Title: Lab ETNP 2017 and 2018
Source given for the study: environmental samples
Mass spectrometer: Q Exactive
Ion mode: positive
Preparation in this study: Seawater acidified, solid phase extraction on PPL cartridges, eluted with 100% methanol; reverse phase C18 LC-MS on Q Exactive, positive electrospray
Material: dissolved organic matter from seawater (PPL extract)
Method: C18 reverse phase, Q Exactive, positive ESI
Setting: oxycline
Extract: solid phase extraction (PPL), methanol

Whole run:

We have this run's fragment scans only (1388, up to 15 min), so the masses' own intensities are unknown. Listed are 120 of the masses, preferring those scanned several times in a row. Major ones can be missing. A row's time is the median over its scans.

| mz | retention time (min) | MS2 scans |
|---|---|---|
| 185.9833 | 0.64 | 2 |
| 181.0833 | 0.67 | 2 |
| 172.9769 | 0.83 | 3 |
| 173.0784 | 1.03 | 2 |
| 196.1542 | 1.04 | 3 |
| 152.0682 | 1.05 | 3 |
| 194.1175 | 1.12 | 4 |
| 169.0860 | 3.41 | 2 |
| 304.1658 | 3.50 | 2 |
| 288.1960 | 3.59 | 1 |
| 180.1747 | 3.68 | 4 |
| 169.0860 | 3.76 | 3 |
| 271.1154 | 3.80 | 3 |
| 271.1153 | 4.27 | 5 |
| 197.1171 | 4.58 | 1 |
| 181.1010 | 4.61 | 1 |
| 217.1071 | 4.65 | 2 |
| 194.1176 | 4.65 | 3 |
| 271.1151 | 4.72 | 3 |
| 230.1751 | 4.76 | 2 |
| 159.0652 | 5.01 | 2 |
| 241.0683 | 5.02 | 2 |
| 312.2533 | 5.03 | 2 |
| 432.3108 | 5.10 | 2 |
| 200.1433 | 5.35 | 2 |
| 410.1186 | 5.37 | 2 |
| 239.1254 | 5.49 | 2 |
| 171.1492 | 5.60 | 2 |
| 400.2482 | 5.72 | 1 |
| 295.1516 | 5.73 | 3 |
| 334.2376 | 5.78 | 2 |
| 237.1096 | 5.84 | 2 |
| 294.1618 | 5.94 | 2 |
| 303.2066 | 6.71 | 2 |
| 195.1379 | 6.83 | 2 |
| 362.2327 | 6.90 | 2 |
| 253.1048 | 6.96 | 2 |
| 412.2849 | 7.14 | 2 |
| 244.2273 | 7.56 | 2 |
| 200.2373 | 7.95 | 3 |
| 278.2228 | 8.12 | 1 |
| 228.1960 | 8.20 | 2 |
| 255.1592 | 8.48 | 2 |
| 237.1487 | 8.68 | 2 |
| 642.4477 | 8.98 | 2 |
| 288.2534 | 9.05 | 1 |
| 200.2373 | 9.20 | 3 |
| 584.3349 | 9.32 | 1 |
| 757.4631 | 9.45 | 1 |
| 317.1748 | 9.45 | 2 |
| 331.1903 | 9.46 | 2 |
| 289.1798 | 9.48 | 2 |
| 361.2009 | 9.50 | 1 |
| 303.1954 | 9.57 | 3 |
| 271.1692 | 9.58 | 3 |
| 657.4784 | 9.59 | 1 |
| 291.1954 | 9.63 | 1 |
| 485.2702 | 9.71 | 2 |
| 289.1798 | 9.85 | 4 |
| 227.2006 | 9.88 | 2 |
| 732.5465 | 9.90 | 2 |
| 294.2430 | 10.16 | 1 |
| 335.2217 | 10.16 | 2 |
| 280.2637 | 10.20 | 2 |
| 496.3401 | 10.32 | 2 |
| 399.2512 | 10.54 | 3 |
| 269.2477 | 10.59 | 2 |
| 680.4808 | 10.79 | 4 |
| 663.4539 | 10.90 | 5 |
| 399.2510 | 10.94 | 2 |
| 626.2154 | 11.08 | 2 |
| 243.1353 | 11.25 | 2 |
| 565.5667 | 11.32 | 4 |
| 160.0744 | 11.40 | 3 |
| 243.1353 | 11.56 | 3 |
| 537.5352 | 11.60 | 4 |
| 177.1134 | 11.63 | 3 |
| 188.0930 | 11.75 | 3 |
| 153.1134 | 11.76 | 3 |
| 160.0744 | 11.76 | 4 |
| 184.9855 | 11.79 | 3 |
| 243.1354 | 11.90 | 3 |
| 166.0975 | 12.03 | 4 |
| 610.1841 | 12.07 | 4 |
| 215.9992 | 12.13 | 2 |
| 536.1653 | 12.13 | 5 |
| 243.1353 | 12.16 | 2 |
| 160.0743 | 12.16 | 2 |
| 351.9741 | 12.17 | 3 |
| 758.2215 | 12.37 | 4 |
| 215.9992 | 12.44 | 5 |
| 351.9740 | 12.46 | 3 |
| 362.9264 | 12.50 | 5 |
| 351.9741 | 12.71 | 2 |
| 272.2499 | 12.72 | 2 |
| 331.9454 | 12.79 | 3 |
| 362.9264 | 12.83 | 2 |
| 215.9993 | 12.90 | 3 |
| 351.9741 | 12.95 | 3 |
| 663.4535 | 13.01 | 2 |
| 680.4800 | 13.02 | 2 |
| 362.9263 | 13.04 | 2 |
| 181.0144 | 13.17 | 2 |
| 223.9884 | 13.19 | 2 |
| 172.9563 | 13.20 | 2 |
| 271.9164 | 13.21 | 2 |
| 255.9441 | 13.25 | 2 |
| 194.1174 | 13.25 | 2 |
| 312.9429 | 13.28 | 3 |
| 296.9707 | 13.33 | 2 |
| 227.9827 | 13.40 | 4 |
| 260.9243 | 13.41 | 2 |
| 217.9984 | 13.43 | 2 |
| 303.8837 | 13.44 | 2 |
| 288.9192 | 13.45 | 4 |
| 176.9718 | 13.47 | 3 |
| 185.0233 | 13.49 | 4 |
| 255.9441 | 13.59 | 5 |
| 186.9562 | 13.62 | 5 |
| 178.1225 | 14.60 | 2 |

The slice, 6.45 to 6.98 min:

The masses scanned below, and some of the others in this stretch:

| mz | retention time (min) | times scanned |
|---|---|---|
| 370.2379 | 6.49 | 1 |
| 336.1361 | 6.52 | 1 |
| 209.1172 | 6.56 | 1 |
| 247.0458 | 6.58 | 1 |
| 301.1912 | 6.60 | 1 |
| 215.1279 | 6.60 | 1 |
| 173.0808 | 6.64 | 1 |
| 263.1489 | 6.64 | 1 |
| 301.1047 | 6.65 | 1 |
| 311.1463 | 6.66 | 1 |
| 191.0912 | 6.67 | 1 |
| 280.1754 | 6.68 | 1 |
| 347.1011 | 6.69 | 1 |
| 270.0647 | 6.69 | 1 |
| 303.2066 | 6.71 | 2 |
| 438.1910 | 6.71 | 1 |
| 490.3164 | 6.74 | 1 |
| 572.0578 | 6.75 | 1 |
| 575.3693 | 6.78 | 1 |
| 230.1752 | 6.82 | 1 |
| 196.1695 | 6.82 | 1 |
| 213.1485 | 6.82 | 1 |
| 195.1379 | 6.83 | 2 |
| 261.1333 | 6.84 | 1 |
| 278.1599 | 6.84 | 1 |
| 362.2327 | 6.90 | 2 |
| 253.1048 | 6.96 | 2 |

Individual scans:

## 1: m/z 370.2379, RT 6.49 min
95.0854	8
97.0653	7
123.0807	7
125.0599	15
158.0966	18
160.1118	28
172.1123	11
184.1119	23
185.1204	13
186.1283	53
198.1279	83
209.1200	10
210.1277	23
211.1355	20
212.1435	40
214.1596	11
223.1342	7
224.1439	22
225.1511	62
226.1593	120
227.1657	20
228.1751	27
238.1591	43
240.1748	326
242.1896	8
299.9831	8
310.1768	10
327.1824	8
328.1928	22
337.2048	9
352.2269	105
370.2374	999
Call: Ion formula C23H32NO3+; adduct and structure open. Confidence 0.91.
Peaks:
- 370.2374 precursor
- 352.2269 C23H30NO2+
- 240.1748 C17H22N+
- 238.1591 C17H20N+
- 228.1751 C16H22N+
- 226.1593 C16H20N+
- 225.1511 C16H19N+•
- 224.1439 C16H18N+
- 212.1435 C15H18N+
- 210.1277 C15H16N+
- 198.1279 C14H16N+
- 186.1283 C13H16N+
- 184.1119 C13H14N+
- 160.1118 C11H14N+
- 158.0966 C11H12N+
- 125.0599 C7H9O2+

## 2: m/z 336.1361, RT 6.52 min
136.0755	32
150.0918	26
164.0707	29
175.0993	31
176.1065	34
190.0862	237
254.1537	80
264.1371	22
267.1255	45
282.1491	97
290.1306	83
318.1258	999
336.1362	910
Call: Likely formula C18H22ClNO3 ([M+H]+, ion C18H23ClNO3+). Confidence 0.93.
Peaks:
- 336.1362 precursor
- 318.1258 C18H21ClNO2+
- 290.1306 C17H21ClNO+
- 282.1491 C18H20NO2+
- 254.1537 C17H20NO+
- 190.0862 C11H12NO2+

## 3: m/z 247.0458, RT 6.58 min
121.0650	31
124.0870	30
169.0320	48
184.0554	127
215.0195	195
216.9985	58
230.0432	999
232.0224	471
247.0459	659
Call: Likely formula C10H14O3S2 ([M+H]+, ion C10H15O3S2+). Confidence 0.92.
Peaks:
- 247.0459 precursor
- 232.0224 C9H12O3S2+•
- 230.0432 C10H14O2S2+•
- 216.9985 C8H9O3S2+
- 215.0195 C9H11O2S2+
- 184.0554 C9H12O2S+•
- 169.0320 C8H9O2S+

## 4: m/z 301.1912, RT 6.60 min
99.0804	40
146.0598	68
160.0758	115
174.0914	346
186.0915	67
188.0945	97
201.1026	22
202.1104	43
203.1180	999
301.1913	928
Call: Ion formula C18H25N2O2+; adduct and structure open. Confidence 0.99.
Peaks:
- 301.1913 precursor
- 203.1180 C12H15N2O+
- 186.0915 C12H12NO+
- 174.0914 C11H12NO+
- 160.0758 C10H10NO+
- 146.0598 C9H8NO+

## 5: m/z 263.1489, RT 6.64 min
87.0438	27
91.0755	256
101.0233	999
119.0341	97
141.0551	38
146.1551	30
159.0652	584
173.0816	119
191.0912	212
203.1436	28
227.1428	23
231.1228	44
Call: Ion formula C12H23O6+; adduct and structure open. Confidence 1.00.
Peaks:
- 231.1228 C11H19O5+
- 191.0912 C8H15O5+
- 173.0816 C8H13O4+
- 159.0652 C7H11O4+
- 119.0341 C4H7O4+
- 101.0233 C4H5O3+
- 91.0755 C4H11O2+

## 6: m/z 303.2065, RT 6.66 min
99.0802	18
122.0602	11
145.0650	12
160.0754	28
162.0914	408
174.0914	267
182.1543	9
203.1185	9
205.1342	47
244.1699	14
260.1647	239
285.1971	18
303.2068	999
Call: Likely formula C18H26N2O2 ([M+H]+, ion C18H27N2O2+). Confidence 0.96.
Peaks:
- 303.2068 precursor
- 285.1971 C18H25N2O+
- 260.1647 C16H22NO2+
- 205.1342 C12H17N2O+
- 174.0914 C11H12NO+
- 162.0914 C10H12NO+
- 160.0754 C10H10NO+
- 99.0802 C6H11O+

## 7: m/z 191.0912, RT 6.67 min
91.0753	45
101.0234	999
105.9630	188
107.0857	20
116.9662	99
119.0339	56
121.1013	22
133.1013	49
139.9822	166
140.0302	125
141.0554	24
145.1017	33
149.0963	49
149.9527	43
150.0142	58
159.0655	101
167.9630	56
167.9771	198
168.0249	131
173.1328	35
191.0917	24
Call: Likely formula C8H14O5 ([M+H]+, ion C8H15O5+). Confidence 0.92.
Peaks:
- 191.0917 precursor
- 159.0655 C7H11O4+
- 119.0339 C4H7O4+
- 101.0234 C4H5O3+
- 91.0753 C4H11O2+
Structure candidates for C8H14O5 [M+H]+, most likely first:
- 4-(3-methoxypropoxy)-4-oxobutanoic acid, COCCCOC(=O)CCC(=O)O: 49%
- 4-(2-methoxypropoxy)-4-oxobutanoic acid, COC(C)COC(=O)CCC(=O)O: 7%
- 4-(4-hydroxybutoxy)-4-oxobutanoic acid, O=C(O)CCC(=O)OCCCCO: 6%
- something else: 38%

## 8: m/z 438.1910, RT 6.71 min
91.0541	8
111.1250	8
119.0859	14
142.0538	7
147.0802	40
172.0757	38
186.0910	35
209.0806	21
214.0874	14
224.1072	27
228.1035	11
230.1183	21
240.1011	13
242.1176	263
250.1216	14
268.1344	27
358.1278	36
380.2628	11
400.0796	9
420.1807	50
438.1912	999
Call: Tentative composition C25H28NO6+. Confidence 0.71.
Peaks:
- 438.1912 precursor
- 420.1807 C25H26NO5+
- 358.1278 C19H20NO6+
- 268.1344 C17H18NO2+
- 242.1176 C15H16NO2+
- 240.1011 C15H14NO2+
- 230.1183 C14H16NO2+
- 224.1072 C15H14NO+
- 209.0806 C11H13O4+
- 186.0910 C12H12NO+
- 172.0757 C11H10NO+
- 147.0802 C10H11O+
- 119.0859 C9H11+
Structure candidates for C25H27NO6 [M+H]+, most likely first:
- COC1=C(C)C(=O)OC1=C1OC23OC4CC(C2C1C)N1CCC3C41C=CC=CC=CC=O: 12%
- something else: 88%

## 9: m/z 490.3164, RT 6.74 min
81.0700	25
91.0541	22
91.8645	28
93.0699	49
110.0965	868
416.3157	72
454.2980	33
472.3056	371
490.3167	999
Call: Ion formula C28H44NO6+; adduct and structure open. Confidence 1.00.
Peaks:
- 490.3167 precursor
- 472.3056 C28H42NO5+
- 416.3157 C26H42NO3+
- 110.0965 C7H12N+
- 93.0699 C7H9+

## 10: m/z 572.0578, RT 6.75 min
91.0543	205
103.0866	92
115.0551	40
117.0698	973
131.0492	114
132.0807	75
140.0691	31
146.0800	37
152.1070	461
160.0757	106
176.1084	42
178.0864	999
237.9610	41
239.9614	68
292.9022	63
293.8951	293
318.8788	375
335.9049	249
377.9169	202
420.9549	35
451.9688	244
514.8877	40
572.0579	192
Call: Fragments with one fitting formula: 152.1070 C9H14NO+, 132.0807 C9H10N+, 117.0698 C9H9+, 103.0866 C4H11N2O+, 91.0543 C7H7+. Commonly read as 91.0543 (benzyl or tropylium), though other structures fit.

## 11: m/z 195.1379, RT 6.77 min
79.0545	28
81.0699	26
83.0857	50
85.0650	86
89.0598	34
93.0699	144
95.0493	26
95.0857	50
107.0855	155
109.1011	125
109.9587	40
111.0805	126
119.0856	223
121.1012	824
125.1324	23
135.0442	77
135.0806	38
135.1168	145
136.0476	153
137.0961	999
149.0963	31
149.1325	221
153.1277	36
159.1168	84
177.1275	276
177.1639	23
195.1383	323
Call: Ion formula C12H19O2+; adduct and structure open. Confidence 1.00.
Peaks:
- 195.1383 precursor
- 177.1275 C12H17O+
- 159.1168 C12H15+
- 149.1325 C11H17+
- 137.0961 C9H13O+
- 135.1168 C10H15+
- 121.1012 C9H13+
- 119.0856 C9H11+
- 111.0805 C7H11O+
- 109.1011 C8H13+
- 107.0855 C8H11+
- 95.0857 C7H11+
- 93.0699 C7H9+
- 85.0650 C5H9O+
- 83.0857 C6H11+

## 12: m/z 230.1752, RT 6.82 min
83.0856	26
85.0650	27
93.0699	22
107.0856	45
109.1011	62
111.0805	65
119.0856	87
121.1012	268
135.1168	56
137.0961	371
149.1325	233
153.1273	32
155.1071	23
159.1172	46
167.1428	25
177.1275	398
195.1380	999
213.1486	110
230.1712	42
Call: Likely formula C12H20O3 ([M+NH4]+, ion C12H24NO3+). Confidence 0.97. Likely class: Lactones.
Peaks:
- 213.1486 C12H21O3+
- 195.1380 C12H19O2+
- 177.1275 C12H17O+
- 159.1172 C12H15+
- 149.1325 C11H17+
- 137.0961 C9H13O+
- 135.1168 C10H15+
- 121.1012 C9H13+
- 119.0856 C9H11+
- 111.0805 C7H11O+
- 109.1011 C8H13+
- 107.0856 C8H11+

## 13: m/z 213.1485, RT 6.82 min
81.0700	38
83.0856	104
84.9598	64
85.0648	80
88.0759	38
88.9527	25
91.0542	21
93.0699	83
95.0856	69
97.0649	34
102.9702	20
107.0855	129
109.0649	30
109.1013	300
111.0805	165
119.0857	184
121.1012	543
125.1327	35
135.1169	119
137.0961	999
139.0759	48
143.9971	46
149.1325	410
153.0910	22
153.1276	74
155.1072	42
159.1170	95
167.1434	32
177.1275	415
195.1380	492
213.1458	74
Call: Elutes with scan 12, and together they fit one molecule, C12H20O3, as [M+NH4]+ there and [M+H]+ here. The ion is then C12H21O3+.
Peaks:
- 195.1380 C12H19O2+
- 177.1275 C12H17O+
- 159.1170 C12H15+
- 155.1072 C9H15O2+
- 153.1276 C10H17O+
- 149.1325 C11H17+
- 139.0759 C8H11O2+
- 137.0961 C9H13O+
- 135.1169 C10H15+
- 121.1012 C9H13+
- 119.0857 C9H11+
- 111.0805 C7H11O+
- 109.1013 C8H13+
- 107.0855 C8H11+
- 95.0856 C7H11+
- 93.0699 C7H9+
- 85.0648 C5H9O+
- 83.0856 C6H11+

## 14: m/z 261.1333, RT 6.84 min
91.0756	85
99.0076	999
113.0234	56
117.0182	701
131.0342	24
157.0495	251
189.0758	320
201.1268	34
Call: Likely formula C12H20O6 ([M+H]+, ion C12H21O6+). Confidence 0.91.
Peaks:
- 189.0758 C8H13O5+
- 157.0495 C7H9O4+
- 117.0182 C4H5O4+
- 113.0234 C5H5O3+
- 99.0076 C4H3O3+
- 91.0756 C4H11O2+

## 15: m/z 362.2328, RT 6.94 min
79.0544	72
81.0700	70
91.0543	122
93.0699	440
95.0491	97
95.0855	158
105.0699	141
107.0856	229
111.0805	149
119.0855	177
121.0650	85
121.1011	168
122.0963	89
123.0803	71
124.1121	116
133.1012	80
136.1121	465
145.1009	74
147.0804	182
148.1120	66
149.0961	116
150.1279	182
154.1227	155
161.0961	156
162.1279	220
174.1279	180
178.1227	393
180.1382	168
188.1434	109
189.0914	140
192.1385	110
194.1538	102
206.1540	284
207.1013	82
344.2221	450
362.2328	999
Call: Likely formula C21H31NO4 ([M+H]+, ion C21H32NO4+). Confidence 0.83.
Peaks:
- 362.2328 precursor
- 344.2221 C21H30NO3+
- 207.1013 C12H15O3+
- 206.1540 C13H20NO+
- 194.1538 C12H20NO+
- 192.1385 C12H18NO+
- 189.0914 C12H13O2+
- 188.1434 C13H18N+
- 180.1382 C11H18NO+
- 178.1227 C11H16NO+
- 174.1279 C12H16N+
- 162.1279 C11H16N+
- 161.0961 C11H13O+
- 154.1227 C9H16NO+
- 150.1279 C10H16N+
- 149.0961 C10H13O+
- 148.1120 C10H14N+
- 147.0804 C10H11O+
- 145.1009 C11H13+
- 136.1121 C9H14N+
- 133.1012 C10H13+
- 124.1121 C8H14N+
- 123.0803 C8H11O+
- 122.0963 C8H12N+
- 121.1011 C9H13+
- 121.0650 C8H9O+
- 119.0855 C9H11+
- 111.0805 C7H11O+
- 107.0856 C8H11+
- 105.0699 C8H9+
- 95.0855 C7H11+
- 95.0491 C6H7O+
- 93.0699 C7H9+
- 91.0543 C7H7+
- 81.0700 C6H9+
- 79.0544 C6H7+

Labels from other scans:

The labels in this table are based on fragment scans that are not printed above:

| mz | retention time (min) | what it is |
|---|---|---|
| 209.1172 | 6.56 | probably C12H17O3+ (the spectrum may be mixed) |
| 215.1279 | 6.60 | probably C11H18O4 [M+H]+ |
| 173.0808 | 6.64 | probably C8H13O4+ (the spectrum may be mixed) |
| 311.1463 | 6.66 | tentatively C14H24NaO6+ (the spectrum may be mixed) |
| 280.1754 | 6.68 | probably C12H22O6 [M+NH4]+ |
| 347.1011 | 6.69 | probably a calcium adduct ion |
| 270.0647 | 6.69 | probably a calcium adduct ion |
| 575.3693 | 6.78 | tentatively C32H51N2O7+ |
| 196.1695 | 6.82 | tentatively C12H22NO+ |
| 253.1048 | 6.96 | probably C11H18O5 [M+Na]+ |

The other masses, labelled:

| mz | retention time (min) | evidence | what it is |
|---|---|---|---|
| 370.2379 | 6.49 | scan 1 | C23H32NO3+ |
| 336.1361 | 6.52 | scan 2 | probably C18H22ClNO3 [M+H]+ |
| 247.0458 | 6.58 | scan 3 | probably C10H14O3S2 [M+H]+ |
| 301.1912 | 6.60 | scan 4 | C18H25N2O2+ |
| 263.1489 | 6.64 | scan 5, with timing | probably [M+H]+ of the molecule that gives 280.1754 (C12H22O6) |
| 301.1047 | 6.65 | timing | probably [M+K]+ of the molecule that gives 280.1754 (C12H22O6) |
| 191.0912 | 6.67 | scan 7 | probably C8H14O5 [M+H]+ |
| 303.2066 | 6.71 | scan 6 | probably C18H26N2O2 [M+H]+ |
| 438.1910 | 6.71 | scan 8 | tentatively C25H28NO6+ |
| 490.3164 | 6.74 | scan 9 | C28H44NO6+ |
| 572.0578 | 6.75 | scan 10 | no label |
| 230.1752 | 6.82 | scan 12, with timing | probably [M+NH4]+ of the molecule that gives 213.1485 (C12H20O3) |
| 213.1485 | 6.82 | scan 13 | probably C12H20O3 [M+H]+ |
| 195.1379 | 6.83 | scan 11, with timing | probably [M+H-H2O]+ of the molecule that gives 213.1485 (C12H20O3) |
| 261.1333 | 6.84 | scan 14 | probably C12H20O6 [M+H]+ |
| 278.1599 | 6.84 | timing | probably [M+NH4]+ of the molecule that gives 261.1333 (C12H20O6) |
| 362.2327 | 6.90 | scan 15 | probably C21H31NO4 [M+H]+ |

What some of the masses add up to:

- At 6.68 min, 3 masses probably come from one molecule, C12H22O6: 280.1754 [M+NH4]+, 263.1489 [M+H]+ and 301.1047 [M+K]+.
- At 6.82 min, 3 masses probably come from one molecule, C12H20O3: 213.1485 [M+H]+, 230.1752 [M+NH4]+ and 195.1379 [M+H-H2O]+.
- At 6.84 min, 2 masses probably come from one molecule, C12H20O6: 261.1333 [M+H]+ and 278.1599 [M+NH4]+.